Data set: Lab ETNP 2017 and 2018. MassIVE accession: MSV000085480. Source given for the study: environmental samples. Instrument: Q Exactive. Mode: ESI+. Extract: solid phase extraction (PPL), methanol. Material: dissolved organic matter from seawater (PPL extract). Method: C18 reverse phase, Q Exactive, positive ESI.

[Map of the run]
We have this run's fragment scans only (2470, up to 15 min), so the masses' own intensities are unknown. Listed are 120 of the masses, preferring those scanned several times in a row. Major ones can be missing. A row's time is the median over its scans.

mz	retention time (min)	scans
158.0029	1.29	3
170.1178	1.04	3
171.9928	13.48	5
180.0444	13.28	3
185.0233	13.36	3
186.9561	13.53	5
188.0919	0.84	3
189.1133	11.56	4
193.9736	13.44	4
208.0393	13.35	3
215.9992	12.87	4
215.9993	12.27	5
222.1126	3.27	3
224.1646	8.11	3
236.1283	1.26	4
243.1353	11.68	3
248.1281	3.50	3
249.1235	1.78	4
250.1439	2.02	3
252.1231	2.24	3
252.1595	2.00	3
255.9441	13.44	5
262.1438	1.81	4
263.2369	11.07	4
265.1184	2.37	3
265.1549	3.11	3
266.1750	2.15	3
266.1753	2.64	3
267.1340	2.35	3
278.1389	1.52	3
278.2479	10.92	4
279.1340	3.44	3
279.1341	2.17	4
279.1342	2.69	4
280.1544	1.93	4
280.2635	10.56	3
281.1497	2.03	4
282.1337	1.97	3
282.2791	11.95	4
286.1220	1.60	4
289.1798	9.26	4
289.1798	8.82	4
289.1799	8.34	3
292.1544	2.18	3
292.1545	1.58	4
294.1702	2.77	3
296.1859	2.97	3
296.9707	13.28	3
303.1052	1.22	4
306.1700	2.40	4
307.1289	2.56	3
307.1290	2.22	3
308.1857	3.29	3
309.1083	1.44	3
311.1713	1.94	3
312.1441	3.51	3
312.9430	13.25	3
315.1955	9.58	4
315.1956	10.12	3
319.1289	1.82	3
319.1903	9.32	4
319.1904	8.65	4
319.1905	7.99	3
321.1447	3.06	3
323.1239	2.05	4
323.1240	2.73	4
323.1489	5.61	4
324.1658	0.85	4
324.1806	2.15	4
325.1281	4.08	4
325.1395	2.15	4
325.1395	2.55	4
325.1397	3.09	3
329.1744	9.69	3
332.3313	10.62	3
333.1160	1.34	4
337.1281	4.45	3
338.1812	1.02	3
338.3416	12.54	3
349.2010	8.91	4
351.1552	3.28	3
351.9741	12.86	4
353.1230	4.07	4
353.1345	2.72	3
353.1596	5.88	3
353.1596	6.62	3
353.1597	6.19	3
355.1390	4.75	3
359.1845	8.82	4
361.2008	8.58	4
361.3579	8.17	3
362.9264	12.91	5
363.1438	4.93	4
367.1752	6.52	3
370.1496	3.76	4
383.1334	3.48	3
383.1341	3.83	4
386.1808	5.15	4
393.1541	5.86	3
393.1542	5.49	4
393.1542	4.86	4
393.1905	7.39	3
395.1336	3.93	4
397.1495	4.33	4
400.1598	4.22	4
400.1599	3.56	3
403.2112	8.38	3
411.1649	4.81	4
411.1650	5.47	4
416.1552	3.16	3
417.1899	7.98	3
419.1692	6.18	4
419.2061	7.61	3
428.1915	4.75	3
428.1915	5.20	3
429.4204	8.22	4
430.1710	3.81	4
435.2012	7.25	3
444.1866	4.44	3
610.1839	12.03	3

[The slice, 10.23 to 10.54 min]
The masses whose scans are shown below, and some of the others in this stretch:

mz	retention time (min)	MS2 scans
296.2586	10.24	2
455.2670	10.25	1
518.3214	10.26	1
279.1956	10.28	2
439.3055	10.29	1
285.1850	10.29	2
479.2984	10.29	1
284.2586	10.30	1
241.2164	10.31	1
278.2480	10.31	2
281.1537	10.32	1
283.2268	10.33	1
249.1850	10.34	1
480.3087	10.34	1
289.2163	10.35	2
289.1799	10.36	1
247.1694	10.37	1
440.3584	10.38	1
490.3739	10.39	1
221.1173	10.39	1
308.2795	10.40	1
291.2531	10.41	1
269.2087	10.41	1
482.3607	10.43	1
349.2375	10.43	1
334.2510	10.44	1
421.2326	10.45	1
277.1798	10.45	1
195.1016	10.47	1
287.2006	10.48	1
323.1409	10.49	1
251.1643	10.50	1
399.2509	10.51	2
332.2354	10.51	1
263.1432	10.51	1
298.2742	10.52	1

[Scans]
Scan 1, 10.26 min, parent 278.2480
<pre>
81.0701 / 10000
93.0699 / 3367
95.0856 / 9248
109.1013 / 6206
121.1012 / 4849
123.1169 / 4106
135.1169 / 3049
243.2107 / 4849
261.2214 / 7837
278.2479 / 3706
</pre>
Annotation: Assigned product ions: 261.2214 C18H29O+, 95.0856 C7H11+, 81.0701 C6H9+. Ion formula C18H32NO+; adduct and structure open. Confidence 0.96.

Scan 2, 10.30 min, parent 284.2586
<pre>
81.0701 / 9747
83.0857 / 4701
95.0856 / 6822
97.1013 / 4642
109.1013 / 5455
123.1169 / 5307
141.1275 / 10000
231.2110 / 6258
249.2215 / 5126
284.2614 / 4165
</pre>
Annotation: Ion formula C17H34NO2+; adduct and structure open. Confidence 1.00.

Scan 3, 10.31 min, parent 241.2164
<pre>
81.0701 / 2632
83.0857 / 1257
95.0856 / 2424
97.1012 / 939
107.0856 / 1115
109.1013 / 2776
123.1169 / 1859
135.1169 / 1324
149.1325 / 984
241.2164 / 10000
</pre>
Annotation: Ion C15H29O2+, likely [M+H]+ of C15H28O2; structure open. Confidence 0.88.

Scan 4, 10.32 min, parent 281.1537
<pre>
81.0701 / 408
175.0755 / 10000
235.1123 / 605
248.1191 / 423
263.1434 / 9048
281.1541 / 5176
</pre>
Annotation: Ion C19H21O2+, likely [M+H]+ of C19H20O2; structure open. Confidence 0.82.

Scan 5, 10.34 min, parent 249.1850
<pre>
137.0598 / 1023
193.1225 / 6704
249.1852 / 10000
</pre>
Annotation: Fragments: 193.1225 C12H17O2+, 137.0598 C8H9O2+. Ion formula C16H25O2+; adduct and structure open. Confidence 1.00.

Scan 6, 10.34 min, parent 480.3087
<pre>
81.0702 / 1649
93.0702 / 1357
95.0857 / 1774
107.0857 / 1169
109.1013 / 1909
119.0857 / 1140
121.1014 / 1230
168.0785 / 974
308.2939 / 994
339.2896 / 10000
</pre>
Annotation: Fragments: 339.2896 C21H39O3+, 109.1013 C8H13+, 95.0857 C7H11+, 81.0702 C6H9+. Level 3: LPE 18:1 | C23H46NO7P | [M+H]+. Double-bond position and branching are not determined.

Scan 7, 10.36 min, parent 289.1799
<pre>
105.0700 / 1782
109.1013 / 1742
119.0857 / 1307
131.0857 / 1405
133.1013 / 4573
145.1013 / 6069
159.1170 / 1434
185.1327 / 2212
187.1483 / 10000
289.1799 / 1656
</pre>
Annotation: Fragments: 187.1483 C14H19+, 185.1327 C14H17+, 133.1013 C10H13+, 105.0700 C8H9+. Ion formula C18H25O3+; adduct and structure open. Confidence 1.00.

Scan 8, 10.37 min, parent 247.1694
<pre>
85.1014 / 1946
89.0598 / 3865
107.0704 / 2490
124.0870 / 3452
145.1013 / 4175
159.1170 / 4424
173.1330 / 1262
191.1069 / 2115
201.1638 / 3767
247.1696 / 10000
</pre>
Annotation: Fragments: 201.1638 C15H21+, 191.1069 C12H15O2+, 159.1170 C12H15+. Ion formula C16H23O2+; adduct and structure open. Confidence 1.00.

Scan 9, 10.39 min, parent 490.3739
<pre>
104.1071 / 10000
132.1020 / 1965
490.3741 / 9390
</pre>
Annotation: Fragment formulas: 132.1020 C6H14NO2+, 104.1071 C5H14NO+. Ion formula C26H52NO7+; adduct and structure open. Confidence 0.99.

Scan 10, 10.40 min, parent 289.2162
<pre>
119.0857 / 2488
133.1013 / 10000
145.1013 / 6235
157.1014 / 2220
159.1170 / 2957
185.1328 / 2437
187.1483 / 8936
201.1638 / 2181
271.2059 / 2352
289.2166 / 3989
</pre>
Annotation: Assigned product ions: 187.1483 C14H19+, 159.1170 C12H15+, 133.1013 C10H13+, 119.0857 C9H11+. Ion formula C19H29O2+; adduct and structure open. Confidence 1.00.

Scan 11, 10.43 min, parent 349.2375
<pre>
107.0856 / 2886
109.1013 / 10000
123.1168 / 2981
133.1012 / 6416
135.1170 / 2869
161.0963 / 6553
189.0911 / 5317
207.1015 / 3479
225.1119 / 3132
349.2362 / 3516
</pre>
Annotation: Peaks explained: 225.1119 C12H17O4+, 207.1015 C12H15O3+, 189.0911 C12H13O2+, 161.0963 C11H13O+, 133.1012 C10H13+, 109.1013 C8H13+. Ion formula C21H33O4+; adduct and structure open. Confidence 1.00.

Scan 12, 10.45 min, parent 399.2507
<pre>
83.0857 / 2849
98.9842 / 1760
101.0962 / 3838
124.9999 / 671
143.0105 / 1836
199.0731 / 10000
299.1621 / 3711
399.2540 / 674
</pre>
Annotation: Peaks explained: 299.1621 C12H28O6P+, 199.0731 C6H16O5P+, 101.0962 C6H13O+. Putatively Tri(butoxyethyl)phosphate (C18H39O7P, [M+H]+): CCCCOCCOP(=O)(OCCOCCCC)OCCOCCCC

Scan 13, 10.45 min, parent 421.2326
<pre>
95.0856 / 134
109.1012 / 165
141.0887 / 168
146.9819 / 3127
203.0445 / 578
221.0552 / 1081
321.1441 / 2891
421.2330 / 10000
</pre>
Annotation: Appears at about the same time as scan 12, and the two masses fit one molecule, C18H39O7P, as [M+H]+ there and [M+Na]+ here. That would make the ion C18H39NaO7P+.
Chance of each structure for C18H39O7P [M+Na]+:
Tri(butoxyethyl)phosphate, CCCCOCCOP(=O)(OCCOCCCC)OCCOCCCC, p=0.17
none of these, p=0.83

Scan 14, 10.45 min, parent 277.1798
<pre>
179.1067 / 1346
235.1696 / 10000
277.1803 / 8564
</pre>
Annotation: Fragments: 235.1696 C15H23O2+, 179.1067 C11H15O2+. Ion formula C17H25O3+; adduct and structure open. Confidence 0.99.

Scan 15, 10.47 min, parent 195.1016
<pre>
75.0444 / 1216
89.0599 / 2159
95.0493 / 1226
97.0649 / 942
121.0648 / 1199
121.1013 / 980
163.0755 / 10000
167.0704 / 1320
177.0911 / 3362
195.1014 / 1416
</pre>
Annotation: Peaks explained: 177.0911 C11H13O2+, 163.0755 C10H11O2+. Ion formula C11H15O3+; adduct and structure open. Confidence 1.00.

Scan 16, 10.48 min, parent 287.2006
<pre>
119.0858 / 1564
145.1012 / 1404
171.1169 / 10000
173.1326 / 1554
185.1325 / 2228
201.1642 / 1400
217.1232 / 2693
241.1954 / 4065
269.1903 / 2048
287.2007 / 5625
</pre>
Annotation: Fragment formulas: 269.1903 C19H25O+, 241.1954 C18H25+, 217.1232 C14H17O2+, 185.1325 C14H17+, 171.1169 C13H15+, 119.0858 C9H11+. Ion formula C19H27O2+; adduct and structure open. Confidence 1.00.

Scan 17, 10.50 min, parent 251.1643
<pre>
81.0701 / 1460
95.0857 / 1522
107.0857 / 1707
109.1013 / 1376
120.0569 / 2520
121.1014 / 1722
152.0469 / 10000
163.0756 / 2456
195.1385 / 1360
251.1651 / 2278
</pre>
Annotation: Ion formula C15H23O3+; adduct and structure open. Confidence 1.00.

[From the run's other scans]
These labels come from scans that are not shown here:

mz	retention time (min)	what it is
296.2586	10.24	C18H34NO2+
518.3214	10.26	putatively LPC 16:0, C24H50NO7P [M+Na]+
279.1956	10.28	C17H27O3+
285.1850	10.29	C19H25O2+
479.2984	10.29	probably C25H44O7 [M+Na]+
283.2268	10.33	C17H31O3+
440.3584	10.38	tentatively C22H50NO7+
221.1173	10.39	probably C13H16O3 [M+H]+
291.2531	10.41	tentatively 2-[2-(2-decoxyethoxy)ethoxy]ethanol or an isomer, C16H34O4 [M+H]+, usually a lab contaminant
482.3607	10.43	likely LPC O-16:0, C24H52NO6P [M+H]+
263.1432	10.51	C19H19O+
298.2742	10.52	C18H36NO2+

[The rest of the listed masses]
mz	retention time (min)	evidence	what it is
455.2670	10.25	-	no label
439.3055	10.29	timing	probably [M+H-H2O]+ of the molecule that gives 479.2984 (C25H44O7)
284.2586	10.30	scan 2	C17H34NO2+
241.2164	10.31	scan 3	probably C15H28O2 [M+H]+
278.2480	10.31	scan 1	C18H32NO+
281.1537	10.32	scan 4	probably C19H20O2 [M+H]+
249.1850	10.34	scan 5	C16H25O2+
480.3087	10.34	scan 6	LPE 18:1, C23H46NO7P [M+H]+
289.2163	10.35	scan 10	C19H29O2+
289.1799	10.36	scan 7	C18H25O3+
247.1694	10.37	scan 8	C16H23O2+
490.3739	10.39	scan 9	C26H52NO7+
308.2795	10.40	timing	probably [M+NH4]+ of the molecule that gives 291.2531 (tentatively 2-[2-(2-decoxyethoxy)ethoxy]ethanol or an isomer), usually a lab contaminant
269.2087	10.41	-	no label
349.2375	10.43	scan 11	C21H33O4+
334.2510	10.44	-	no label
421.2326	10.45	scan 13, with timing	probably [M+Na]+ of the molecule that gives 399.2509 (putatively Tri(butoxyethyl)phosphate), usually a lab contaminant
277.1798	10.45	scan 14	C17H25O3+
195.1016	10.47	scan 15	C11H15O3+
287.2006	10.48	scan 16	C19H27O2+
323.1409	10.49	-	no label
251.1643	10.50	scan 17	C15H23O3+
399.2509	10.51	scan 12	putatively Tri(butoxyethyl)phosphate, C18H39O7P [M+H]+, usually a lab contaminant
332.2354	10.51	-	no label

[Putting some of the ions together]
- At 10.29 min, 2 masses probably come from one molecule, C25H44O7: 479.2984 [M+Na]+ and 439.3055 [M+H-H2O]+.
- At 10.41 min, 2 masses probably come from one molecule, tentatively 2-[2-(2-decoxyethoxy)ethoxy]ethanol or an isomer (C16H34O4), usually a lab contaminant: 291.2531 [M+H]+ and 308.2795 [M+NH4]+.
- At 10.51 min, 2 masses probably come from one molecule, putatively Tri(butoxyethyl)phosphate (C18H39O7P), usually a lab contaminant: 399.2509 [M+H]+ and 421.2326 [M+Na]+.